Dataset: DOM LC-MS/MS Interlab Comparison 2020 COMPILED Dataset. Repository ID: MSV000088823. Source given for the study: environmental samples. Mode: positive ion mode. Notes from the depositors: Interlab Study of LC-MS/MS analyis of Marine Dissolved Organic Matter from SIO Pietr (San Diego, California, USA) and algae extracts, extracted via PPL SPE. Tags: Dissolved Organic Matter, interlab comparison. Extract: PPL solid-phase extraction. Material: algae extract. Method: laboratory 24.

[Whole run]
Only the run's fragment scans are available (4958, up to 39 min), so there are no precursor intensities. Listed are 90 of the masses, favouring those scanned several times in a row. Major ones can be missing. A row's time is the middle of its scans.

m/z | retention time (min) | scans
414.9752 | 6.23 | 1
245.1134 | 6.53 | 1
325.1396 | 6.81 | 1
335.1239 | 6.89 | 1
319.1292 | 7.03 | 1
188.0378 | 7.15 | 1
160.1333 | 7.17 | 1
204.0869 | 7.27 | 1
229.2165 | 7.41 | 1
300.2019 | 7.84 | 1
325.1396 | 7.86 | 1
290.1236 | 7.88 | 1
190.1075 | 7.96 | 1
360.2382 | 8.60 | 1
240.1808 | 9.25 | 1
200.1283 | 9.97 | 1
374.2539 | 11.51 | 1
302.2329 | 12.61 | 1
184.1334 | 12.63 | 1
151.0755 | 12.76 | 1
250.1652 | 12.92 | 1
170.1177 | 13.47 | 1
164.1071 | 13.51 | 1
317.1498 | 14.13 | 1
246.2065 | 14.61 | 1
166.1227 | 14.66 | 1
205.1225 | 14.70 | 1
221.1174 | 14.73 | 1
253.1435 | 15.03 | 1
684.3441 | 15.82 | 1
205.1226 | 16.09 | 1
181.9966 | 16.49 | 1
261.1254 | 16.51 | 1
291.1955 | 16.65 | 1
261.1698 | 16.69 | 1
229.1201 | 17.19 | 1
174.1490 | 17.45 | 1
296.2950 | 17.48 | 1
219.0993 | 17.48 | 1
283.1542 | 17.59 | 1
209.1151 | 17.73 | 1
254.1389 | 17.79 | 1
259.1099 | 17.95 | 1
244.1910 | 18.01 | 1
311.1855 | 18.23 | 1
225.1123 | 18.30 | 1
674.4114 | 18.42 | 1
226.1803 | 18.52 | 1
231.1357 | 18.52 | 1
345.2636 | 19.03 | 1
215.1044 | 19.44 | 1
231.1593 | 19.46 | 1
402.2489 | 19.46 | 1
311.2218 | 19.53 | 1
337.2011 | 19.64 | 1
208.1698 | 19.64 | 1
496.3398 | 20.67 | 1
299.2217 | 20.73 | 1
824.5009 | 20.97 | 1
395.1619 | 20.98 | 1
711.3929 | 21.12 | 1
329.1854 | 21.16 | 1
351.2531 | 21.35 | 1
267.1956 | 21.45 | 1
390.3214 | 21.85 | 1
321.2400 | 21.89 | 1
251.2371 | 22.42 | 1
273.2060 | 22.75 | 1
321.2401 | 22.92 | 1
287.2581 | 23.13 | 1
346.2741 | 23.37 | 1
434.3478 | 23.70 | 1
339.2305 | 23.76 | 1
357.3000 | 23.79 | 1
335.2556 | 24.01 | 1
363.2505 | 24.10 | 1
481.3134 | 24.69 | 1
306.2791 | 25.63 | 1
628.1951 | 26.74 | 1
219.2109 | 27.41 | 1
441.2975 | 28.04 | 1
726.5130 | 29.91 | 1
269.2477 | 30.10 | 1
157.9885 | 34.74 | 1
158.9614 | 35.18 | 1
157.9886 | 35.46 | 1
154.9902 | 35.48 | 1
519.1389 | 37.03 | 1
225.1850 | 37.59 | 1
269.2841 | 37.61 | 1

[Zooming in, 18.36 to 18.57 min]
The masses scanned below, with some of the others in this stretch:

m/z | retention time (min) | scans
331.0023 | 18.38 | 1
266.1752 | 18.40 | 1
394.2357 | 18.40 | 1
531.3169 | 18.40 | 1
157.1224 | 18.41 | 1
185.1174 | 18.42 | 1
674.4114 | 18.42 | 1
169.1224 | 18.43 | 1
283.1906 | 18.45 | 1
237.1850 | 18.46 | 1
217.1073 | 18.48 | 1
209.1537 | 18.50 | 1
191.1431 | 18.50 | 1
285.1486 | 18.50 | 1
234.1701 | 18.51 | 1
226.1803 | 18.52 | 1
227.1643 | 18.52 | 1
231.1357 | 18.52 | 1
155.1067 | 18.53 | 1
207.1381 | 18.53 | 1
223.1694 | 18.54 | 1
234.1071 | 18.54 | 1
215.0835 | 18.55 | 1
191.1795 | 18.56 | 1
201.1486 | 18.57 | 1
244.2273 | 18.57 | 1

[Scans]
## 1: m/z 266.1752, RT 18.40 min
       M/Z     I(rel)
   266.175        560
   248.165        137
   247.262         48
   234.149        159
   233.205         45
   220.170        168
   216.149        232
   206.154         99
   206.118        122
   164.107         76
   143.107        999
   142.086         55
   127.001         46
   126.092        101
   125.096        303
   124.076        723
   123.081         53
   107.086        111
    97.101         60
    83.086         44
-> Composition C15H24NO3+; not identified further.
Assigned peaks: m/z 83.086 C6H11+; m/z 97.101 C7H13+; m/z 107.086 C8H11+; m/z 123.081 C8H11O+; m/z 124.076 C7H10NO+; m/z 125.096 C8H13O+; m/z 126.092 C7H12NO+; m/z 142.086 C7H12NO2+; m/z 143.107 C8H15O2+; m/z 164.107 C10H14NO+; m/z 206.118 C12H16NO2+ (loss of C3H8O); m/z 206.154 C13H20NO+ (loss of C2H4O2); m/z 220.170 C14H22NO+ (loss of CH2O2); m/z 234.149 C14H20NO2+ (loss of CH4O); m/z 248.165 C15H22NO2+ (loss of H2O); m/z 266.175 C15H24NO3+ precursor

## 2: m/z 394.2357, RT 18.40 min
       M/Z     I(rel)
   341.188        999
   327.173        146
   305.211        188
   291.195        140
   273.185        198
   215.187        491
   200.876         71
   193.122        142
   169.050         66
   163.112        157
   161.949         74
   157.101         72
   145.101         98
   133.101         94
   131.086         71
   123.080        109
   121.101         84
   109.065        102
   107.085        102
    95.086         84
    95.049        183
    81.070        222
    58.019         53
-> Low-mass fragments fit 169.050 C8H9O4+, 163.112 C11H15O+, 157.101 C12H13+, 145.101 C11H13+, 131.086 C10H11+, 123.080 C8H11O+, 109.065 C7H9O+, 107.085 C8H11+, 95.086 C7H11+, 95.049 C6H7O+, 81.070 C6H9+.

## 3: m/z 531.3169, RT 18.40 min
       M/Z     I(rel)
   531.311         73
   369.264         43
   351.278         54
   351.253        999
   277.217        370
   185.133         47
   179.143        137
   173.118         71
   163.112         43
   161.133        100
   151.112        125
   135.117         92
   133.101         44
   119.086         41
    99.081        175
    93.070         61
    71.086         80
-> A weak lead: MGMG 18:3;O, C27H46O10, [M+H]+.
Assigned peaks: m/z 71.086 C5H11+; m/z 93.070 C7H9+; m/z 99.081 C6H11O+; m/z 119.086 C9H11+; m/z 133.101 C10H13+; m/z 135.117 C10H15+; m/z 151.112 C10H15O+; m/z 161.133 C12H17+; m/z 163.112 C11H15O+; m/z 173.118 C9H17O3+; m/z 179.143 C12H19O+; m/z 185.133 C14H17+; m/z 277.217 C18H29O2+; m/z 351.253 C21H35O4+; m/z 369.264 C21H37O5+; m/z 531.311 C27H47O10+ precursor

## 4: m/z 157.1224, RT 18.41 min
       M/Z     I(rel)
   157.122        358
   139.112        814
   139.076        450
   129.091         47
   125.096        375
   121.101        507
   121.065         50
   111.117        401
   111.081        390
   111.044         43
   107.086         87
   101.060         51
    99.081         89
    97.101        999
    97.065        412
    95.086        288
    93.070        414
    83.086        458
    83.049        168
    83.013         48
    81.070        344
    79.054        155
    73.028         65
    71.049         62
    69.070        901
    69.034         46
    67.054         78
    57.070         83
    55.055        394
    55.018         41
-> C9H17O2+; most likely C9H16O2 as [M+H]+. No structure assigned. Class: Lactones.
Assigned peaks: m/z 55.018 C3H3O+; m/z 55.055 C4H7+; m/z 57.070 C4H9+; m/z 67.054 C5H7+ (loss of C4H10O2); m/z 69.034 C4H5O+ (loss of C5H12O); m/z 69.070 C5H9+ (loss of C4H8O2); m/z 71.049 C4H7O+ (loss of C5H10O); m/z 73.028 C3H5O2+ (loss of C6H12); m/z 79.054 C6H7+; m/z 81.070 C6H9+ (loss of C3H8O2); m/z 83.049 C5H7O+ (loss of C4H10O); m/z 83.086 C6H11+ (loss of C3H6O2); m/z 93.070 C7H9+; m/z 95.086 C7H11+ (loss of C2H6O2); m/z 97.065 C6H9O+ (loss of C3H8O); m/z 97.101 C7H13+ (loss of C2H4O2); m/z 99.081 C6H11O+ (loss of C3H6O); m/z 101.060 C5H9O2+ (loss of C4H8); m/z 107.086 C8H11+; m/z 111.081 C7H11O+ (loss of C2H6O); m/z 111.117 C8H15+ (loss of CH2O2); m/z 125.096 C8H13O+ (loss of CH4O); m/z 129.091 C7H13O2+ (loss of C2H4); m/z 139.112 C9H15O+ (loss of H2O); m/z 157.122 C9H17O2+ precursor
Ranked candidates for C9H16O2 [M+H]+: Delta-nonalactone, CCCCC1CCCC(=O)O1 0.10; Allyl hexanoate, C=CCOC(=O)CCCCC 0.08; Hept-trans-2-en-1-yl acetate, CCCCC=CCOC(C)=O 0.06; 8-ethyloxocan-2-one, CCC1CCCCCC(=O)O1 0.06; -Nonanolactone, CCCCCC1CCC(=O)O1 0.05; something else 0.65

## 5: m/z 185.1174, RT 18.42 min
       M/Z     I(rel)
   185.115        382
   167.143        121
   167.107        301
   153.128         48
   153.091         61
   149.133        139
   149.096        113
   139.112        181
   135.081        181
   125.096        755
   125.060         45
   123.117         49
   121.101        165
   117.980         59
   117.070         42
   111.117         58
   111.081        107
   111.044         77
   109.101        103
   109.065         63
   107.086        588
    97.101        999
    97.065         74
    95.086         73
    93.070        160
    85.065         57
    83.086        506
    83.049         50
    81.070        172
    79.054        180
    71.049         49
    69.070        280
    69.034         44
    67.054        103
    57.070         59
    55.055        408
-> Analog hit: FA 13:1;O2 | [M+H-H2O]+ | delta -42.0470 | -C3H6. Ion formula C10H17O3+. The link is tentative.
Assigned peaks: m/z 55.055 C4H7+; m/z 57.070 C4H9+; m/z 67.054 C5H7+; m/z 69.034 C4H5O+; m/z 69.070 C5H9+; m/z 71.049 C4H7O+; m/z 79.054 C6H7+; m/z 81.070 C6H9+; m/z 83.049 C5H7O+; m/z 83.086 C6H11+; m/z 85.065 C5H9O+; m/z 93.070 C7H9+ (loss of C3H8O3); m/z 95.086 C7H11+ (loss of C3H6O3); m/z 97.065 C6H9O+ (loss of C4H8O2); m/z 97.101 C7H13+ (loss of C3H4O3); m/z 107.086 C8H11+ (loss of C2H6O3); m/z 109.101 C8H13+ (loss of C2H4O3); m/z 111.081 C7H11O+ (loss of C3H6O2); m/z 111.117 C8H15+ (loss of C2H2O3); m/z 123.117 C9H15+ (loss of CH2O3); m/z 125.096 C8H13O+ (loss of C2H4O2); m/z 139.112 C9H15O+ (loss of CH2O2); m/z 185.115 C10H17O3+ precursor

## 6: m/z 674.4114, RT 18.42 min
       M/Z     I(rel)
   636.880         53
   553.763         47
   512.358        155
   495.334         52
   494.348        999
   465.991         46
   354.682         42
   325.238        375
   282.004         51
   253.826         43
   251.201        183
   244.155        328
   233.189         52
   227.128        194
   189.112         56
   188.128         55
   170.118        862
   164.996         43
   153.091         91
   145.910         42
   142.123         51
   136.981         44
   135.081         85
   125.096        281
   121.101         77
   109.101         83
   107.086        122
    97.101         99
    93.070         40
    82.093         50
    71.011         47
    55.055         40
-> Tentative composition C34H60NO12+.
Assigned peaks: m/z 55.055 C4H7+; m/z 93.070 C7H9+; m/z 97.101 C7H13+; m/z 107.086 C8H11+; m/z 109.101 C8H13+; m/z 125.096 C8H13O+; m/z 135.081 C9H11O+; m/z 142.123 C8H16NO+; m/z 153.091 C9H13O2+; m/z 170.118 C9H16NO2+; m/z 188.128 C9H18NO3+; m/z 189.112 C9H17O4+; m/z 227.128 C12H19O4+; m/z 244.155 C12H22NO4+; m/z 251.201 C16H27O2+; m/z 325.238 C19H33O4+; m/z 494.348 C28H48NO6+; m/z 495.334 C28H47O7+; m/z 512.358 C28H50NO7+

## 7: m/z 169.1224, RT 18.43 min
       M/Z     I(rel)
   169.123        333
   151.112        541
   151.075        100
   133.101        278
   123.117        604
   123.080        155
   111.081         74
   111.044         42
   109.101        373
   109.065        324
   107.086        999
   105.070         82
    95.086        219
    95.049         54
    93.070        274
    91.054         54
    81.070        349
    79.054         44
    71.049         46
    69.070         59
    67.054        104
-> Composition C10H17O2+; not identified further.
Assigned peaks: m/z 67.054 C5H7+; m/z 69.070 C5H9+; m/z 71.049 C4H7O+ (loss of C6H10O); m/z 79.054 C6H7+ (loss of C4H10O2); m/z 81.070 C6H9+ (loss of C4H8O2); m/z 91.054 C7H7+; m/z 93.070 C7H9+ (loss of C3H8O2); m/z 95.049 C6H7O+ (loss of C4H10O); m/z 95.086 C7H11+ (loss of C3H6O2); m/z 105.070 C8H9+; m/z 107.086 C8H11+ (loss of C2H6O2); m/z 109.065 C7H9O+ (loss of C3H8O); m/z 109.101 C8H13+ (loss of C2H4O2); m/z 111.044 C6H7O2+ (loss of C4H10); m/z 111.081 C7H11O+ (loss of C3H6O); m/z 123.080 C8H11O+ (loss of C2H6O); m/z 123.117 C9H15+ (loss of CH2O2); m/z 133.101 C10H13+ (loss of 2 H2O); m/z 151.112 C10H15O+ (loss of H2O); m/z 169.123 C10H17O2+ precursor

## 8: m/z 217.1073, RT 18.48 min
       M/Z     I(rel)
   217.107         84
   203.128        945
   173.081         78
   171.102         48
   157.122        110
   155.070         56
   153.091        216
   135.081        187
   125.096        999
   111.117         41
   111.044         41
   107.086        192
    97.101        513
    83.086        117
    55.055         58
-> Composition C10H17O5+; not identified further.
Assigned peaks: m/z 55.055 C4H7+; m/z 83.086 C6H11+; m/z 97.101 C7H13+; m/z 107.086 C8H11+; m/z 111.044 C6H7O2+; m/z 111.117 C8H15+; m/z 125.096 C8H13O+ (loss of C2H4O4); m/z 135.081 C9H11O+; m/z 153.091 C9H13O2+ (loss of CH2O2 + H2O); m/z 155.070 C8H11O3+ (loss of C2H6O2); m/z 171.102 C9H15O3+ (loss of CH2O2); m/z 173.081 C8H13O4+ (loss of C2H4O); m/z 217.107 C10H17O5+ precursor

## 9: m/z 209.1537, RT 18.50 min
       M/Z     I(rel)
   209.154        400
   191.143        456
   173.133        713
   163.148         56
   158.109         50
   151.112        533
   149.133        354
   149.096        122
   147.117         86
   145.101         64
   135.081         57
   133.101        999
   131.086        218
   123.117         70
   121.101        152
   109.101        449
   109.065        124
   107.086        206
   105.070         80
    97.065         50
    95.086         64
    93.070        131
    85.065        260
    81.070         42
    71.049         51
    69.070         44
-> Composition C13H21O2+; not identified further.
Assigned peaks: m/z 69.070 C5H9+; m/z 71.049 C4H7O+; m/z 81.070 C6H9+; m/z 85.065 C5H9O+; m/z 93.070 C7H9+; m/z 95.086 C7H11+; m/z 97.065 C6H9O+; m/z 105.070 C8H9+; m/z 107.086 C8H11+; m/z 109.065 C7H9O+; m/z 109.101 C8H13+; m/z 123.117 C9H15+ (loss of C4H6O2); m/z 131.086 C10H11+; m/z 133.101 C10H13+ (loss of C3H8O2); m/z 135.081 C9H11O+ (loss of C4H10O); m/z 145.101 C11H13+; m/z 147.117 C11H15+ (loss of C2H6O2); m/z 149.096 C10H13O+ (loss of C3H8O); m/z 149.133 C11H17+ (loss of C2H4O2); m/z 151.112 C10H15O+ (loss of C3H6O); m/z 163.148 C12H19+ (loss of CH2O2); m/z 173.133 C13H17+ (loss of 2 H2O); m/z 191.143 C13H19O+ (loss of H2O); m/z 209.154 C13H21O2+ precursor

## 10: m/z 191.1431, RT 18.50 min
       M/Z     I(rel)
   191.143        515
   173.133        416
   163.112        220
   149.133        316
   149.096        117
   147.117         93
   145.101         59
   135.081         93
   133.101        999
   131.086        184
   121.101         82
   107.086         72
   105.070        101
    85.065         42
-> Composition C13H19O+; not identified further.
Assigned peaks: m/z 85.065 C5H9O+; m/z 105.070 C8H9+ (loss of C5H10O); m/z 107.086 C8H11+ (loss of C5H8O); m/z 131.086 C10H11+ (loss of C3H8O); m/z 133.101 C10H13+ (loss of C3H6O); m/z 135.081 C9H11O+ (loss of C4H8); m/z 145.101 C11H13+ (loss of C2H6O); m/z 147.117 C11H15+ (loss of C2H4O); m/z 149.096 C10H13O+ (loss of C3H6); m/z 149.133 C11H17+ (loss of C2H2O); m/z 163.112 C11H15O+ (loss of C2H4); m/z 173.133 C13H17+ (loss of H2O); m/z 191.143 C13H19O+ precursor

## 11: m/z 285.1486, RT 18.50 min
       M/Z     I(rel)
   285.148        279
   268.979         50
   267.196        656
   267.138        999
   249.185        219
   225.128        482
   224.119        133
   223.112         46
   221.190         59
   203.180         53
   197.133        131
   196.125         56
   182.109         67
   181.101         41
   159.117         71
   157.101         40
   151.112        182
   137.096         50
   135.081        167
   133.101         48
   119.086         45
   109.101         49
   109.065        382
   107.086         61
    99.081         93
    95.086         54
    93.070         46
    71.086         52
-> Composition C18H21O3+; not identified further.
Assigned peaks: m/z 71.086 C5H11+; m/z 93.070 C7H9+; m/z 95.086 C7H11+; m/z 99.081 C6H11O+; m/z 107.086 C8H11+; m/z 109.065 C7H9O+; m/z 109.101 C8H13+; m/z 119.086 C9H11+; m/z 133.101 C10H13+; m/z 135.081 C9H11O+; m/z 137.096 C9H13O+; m/z 151.112 C10H15O+; m/z 157.101 C12H13+; m/z 159.117 C12H15+; m/z 181.101 C14H13+; m/z 197.133 C15H17+ (loss of C3H4O3); m/z 223.112 C16H15O+ (loss of C2H6O2); m/z 224.119 C16H16O+•; m/z 225.128 C16H17O+ (loss of C2H4O2); m/z 267.138 C18H19O2+ (loss of H2O); m/z 285.148 C18H21O3+ precursor

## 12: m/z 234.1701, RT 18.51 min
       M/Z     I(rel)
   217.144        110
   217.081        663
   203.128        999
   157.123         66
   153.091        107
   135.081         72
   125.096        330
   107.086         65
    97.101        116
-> C11H24NO4+; most likely C11H20O4 as [M+NH4]+. No structure assigned. Class: Fatty Acyls.
Assigned peaks: m/z 97.101 C7H13+; m/z 107.086 C8H11+; m/z 125.096 C8H13O+; m/z 135.081 C9H11O+; m/z 153.091 C9H13O2+; m/z 157.123 C9H17O2+ (loss of C2H7NO2); m/z 203.128 C10H19O4+ (loss of CH5N); m/z 217.144 C11H21O4+ (loss of NH3)
Ranked candidates for C11H20O4 [M+NH4]+: Dimethyl azelate, COC(=O)CCCCCCCC(=O)OC 0.51; 10-Methoxy-10-oxodecanoic acid, COC(=O)CCCCCCCCC(=O)O 0.06; something else 0.43

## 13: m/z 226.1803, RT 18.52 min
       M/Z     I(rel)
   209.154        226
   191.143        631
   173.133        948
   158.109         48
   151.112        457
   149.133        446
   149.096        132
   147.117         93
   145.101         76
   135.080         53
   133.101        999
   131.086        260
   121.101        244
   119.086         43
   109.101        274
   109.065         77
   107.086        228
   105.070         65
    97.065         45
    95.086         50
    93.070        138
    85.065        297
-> Composition C13H24NO2+; not identified further.
Assigned peaks: m/z 85.065 C5H9O+; m/z 93.070 C7H9+; m/z 95.086 C7H11+; m/z 97.065 C6H9O+; m/z 105.070 C8H9+; m/z 107.086 C8H11+; m/z 109.065 C7H9O+; m/z 109.101 C8H13+; m/z 119.086 C9H11+; m/z 131.086 C10H11+; m/z 133.101 C10H13+; m/z 145.101 C11H13+; m/z 147.117 C11H15+; m/z 149.096 C10H13O+; m/z 149.133 C11H17+ (loss of C2H7NO2); m/z 151.112 C10H15O+ (loss of C3H9NO); m/z 173.133 C13H17+ (loss of 2 H2O + NH3); m/z 191.143 C13H19O+ (loss of H2O + NH3); m/z 209.154 C13H21O2+ (loss of NH3)

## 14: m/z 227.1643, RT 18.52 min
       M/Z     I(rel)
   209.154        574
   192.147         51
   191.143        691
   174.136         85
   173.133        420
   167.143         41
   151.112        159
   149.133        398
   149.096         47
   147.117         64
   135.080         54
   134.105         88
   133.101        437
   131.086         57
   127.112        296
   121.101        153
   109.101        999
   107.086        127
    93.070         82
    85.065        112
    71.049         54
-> C13H23O3+; most likely C13H22O3 as [M+H]+. No structure assigned.
Assigned peaks: m/z 71.049 C4H7O+; m/z 85.065 C5H9O+; m/z 93.070 C7H9+; m/z 107.086 C8H11+; m/z 109.101 C8H13+; m/z 127.112 C8H15O+; m/z 131.086 C10H11+; m/z 133.101 C10H13+; m/z 147.117 C11H15+; m/z 149.096 C10H13O+; m/z 149.133 C11H17+ (loss of C2H6O3); m/z 151.112 C10H15O+ (loss of C3H8O2); m/z 167.143 C11H19O+ (loss of C2H4O2); m/z 173.133 C13H17+ (loss of 3 H2O); m/z 191.143 C13H19O+ (loss of 2 H2O); m/z 209.154 C13H21O2+ (loss of H2O)

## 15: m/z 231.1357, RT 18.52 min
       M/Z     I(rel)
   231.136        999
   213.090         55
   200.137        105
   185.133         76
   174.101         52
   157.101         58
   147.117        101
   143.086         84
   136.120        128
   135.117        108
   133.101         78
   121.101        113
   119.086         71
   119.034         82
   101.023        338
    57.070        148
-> Composition C13H20NaO2+; not identified further. Another ion of the same compound would help confirm this.
Assigned peaks: m/z 57.070 C4H9+; m/z 119.086 C9H11+; m/z 133.101 C10H13+ (loss of C3H7NaO2); m/z 135.117 C10H15+ (loss of C3H5NaO2); m/z 143.086 C11H11+; m/z 147.117 C11H15+ (loss of C2H5NaO2); m/z 157.101 C12H13+; m/z 231.136 C13H20NaO2+ precursor

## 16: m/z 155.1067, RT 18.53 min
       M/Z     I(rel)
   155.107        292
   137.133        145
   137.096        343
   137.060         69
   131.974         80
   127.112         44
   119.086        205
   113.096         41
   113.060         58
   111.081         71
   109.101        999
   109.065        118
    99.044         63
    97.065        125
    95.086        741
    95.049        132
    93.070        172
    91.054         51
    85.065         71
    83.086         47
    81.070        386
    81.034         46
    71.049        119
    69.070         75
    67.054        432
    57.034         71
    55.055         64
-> C9H15O2+; most likely C9H14O2 as [M+H]+. No structure assigned.
Assigned peaks: m/z 55.055 C4H7+; m/z 57.034 C3H5O+ (loss of C6H10O); m/z 67.054 C5H7+ (loss of C4H8O2); m/z 69.070 C5H9+ (loss of C4H6O2); m/z 71.049 C4H7O+ (loss of C5H8O); m/z 81.034 C5H5O+ (loss of C4H10O); m/z 81.070 C6H9+ (loss of C3H6O2); m/z 83.086 C6H11+ (loss of C3H4O2); m/z 85.065 C5H9O+ (loss of C4H6O); m/z 91.054 C7H7+; m/z 93.070 C7H9+ (loss of C2H6O2); m/z 95.049 C6H7O+ (loss of C3H8O); m/z 95.086 C7H11+ (loss of C2H4O2); m/z 97.065 C6H9O+ (loss of C3H6O); m/z 99.044 C5H7O2+ (loss of C4H8); m/z 109.065 C7H9O+ (loss of C2H6O); m/z 109.101 C8H13+ (loss of CH2O2); m/z 111.081 C7H11O+ (loss of C2H4O); m/z 113.060 C6H9O2+ (loss of C3H6); m/z 113.096 C7H13O+ (loss of C2H2O); m/z 119.086 C9H11+ (loss of 2 H2O); m/z 127.112 C8H15O+ (loss of CO); m/z 137.096 C9H13O+ (loss of H2O); m/z 155.107 C9H15O2+ precursor
Ranked candidates for C9H14O2 [M+H]+: 5-pent-1-enyloxolan-2-one, CCCC=CC1CCC(=O)O1 0.18; something else 0.82

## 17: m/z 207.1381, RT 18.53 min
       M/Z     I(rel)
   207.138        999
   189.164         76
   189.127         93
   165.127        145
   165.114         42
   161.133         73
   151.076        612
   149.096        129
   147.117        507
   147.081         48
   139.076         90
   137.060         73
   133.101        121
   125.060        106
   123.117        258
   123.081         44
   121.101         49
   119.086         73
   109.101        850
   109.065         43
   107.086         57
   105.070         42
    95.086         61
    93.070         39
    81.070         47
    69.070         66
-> Composition C13H19O2+; not identified further.
Assigned peaks: m/z 69.070 C5H9+; m/z 81.070 C6H9+; m/z 93.070 C7H9+; m/z 95.086 C7H11+; m/z 105.070 C8H9+; m/z 107.086 C8H11+; m/z 109.065 C7H9O+ (loss of C6H10O); m/z 109.101 C8H13+ (loss of C5H6O2); m/z 119.086 C9H11+ (loss of C4H8O2); m/z 123.081 C8H11O+ (loss of C5H8O); m/z 123.117 C9H15+ (loss of C4H4O2); m/z 125.060 C7H9O2+ (loss of C6H10); m/z 133.101 C10H13+ (loss of C3H6O2); m/z 137.060 C8H9O2+ (loss of C5H10); m/z 139.076 C8H11O2+ (loss of C5H8); m/z 147.081 C10H11O+ (loss of C3H8O); m/z 147.117 C11H15+ (loss of C2H4O2); m/z 149.096 C10H13O+ (loss of C3H6O); m/z 151.076 C9H11O2+ (loss of C4H8); m/z 161.133 C12H17+ (loss of CH2O2); m/z 165.127 C11H17O+ (loss of C2H2O); m/z 189.127 C13H17O+ (loss of H2O); m/z 207.138 C13H19O2+ precursor

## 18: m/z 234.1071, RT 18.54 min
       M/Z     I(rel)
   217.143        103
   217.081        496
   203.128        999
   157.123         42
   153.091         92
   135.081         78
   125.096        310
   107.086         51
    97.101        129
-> Mass differences fit NH3 to 217.081. Low-mass fragments fit 107.086 C8H11+.

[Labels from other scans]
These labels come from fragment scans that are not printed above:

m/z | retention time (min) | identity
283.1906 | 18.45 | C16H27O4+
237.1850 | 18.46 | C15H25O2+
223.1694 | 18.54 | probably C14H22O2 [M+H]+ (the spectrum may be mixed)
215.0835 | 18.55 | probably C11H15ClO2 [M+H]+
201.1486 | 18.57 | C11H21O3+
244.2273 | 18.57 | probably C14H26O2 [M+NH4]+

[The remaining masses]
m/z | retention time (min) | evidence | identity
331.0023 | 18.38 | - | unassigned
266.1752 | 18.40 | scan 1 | C15H24NO3+
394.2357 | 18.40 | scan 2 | unassigned
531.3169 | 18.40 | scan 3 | tentatively MGMG 18:3;O, C27H46O10 [M+H]+
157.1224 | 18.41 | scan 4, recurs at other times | probably C9H16O2 [M+H]+ (perhaps background, or a peak's tail)
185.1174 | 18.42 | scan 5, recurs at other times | C10H17O3+ (perhaps background, or a peak's tail)
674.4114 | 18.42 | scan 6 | tentatively C34H60NO12+
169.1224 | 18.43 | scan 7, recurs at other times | C10H17O2+ (perhaps background, or a peak's tail)
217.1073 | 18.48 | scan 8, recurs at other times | C10H17O5+ (perhaps background, or a peak's tail)
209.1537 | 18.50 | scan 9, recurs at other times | C13H21O2+ (perhaps background, or a peak's tail)
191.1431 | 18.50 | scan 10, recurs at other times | C13H19O+ (perhaps background, or a peak's tail)
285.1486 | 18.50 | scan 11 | C18H21O3+
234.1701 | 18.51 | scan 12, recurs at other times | probably C11H20O4 [M+NH4]+ (perhaps background, or a peak's tail)
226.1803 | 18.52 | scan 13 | C13H24NO2+
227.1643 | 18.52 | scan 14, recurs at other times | probably C13H22O3 [M+H]+ (perhaps background, or a peak's tail)
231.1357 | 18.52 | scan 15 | probably C13H20NaO2+
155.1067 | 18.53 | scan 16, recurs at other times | probably C9H14O2 [M+H]+ (perhaps background, or a peak's tail)
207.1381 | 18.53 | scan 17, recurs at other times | C13H19O2+ (perhaps background, or a peak's tail)
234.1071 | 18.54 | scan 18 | unassigned
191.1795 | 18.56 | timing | probably [M+H-2H2O]+ of the molecule that gives 244.2273 (C14H26O2)

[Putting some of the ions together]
- At 18.57 min, 2 masses probably come from one molecule, C14H26O2: 244.2273 [M+NH4]+ and 191.1795 [M+H-2H2O]+.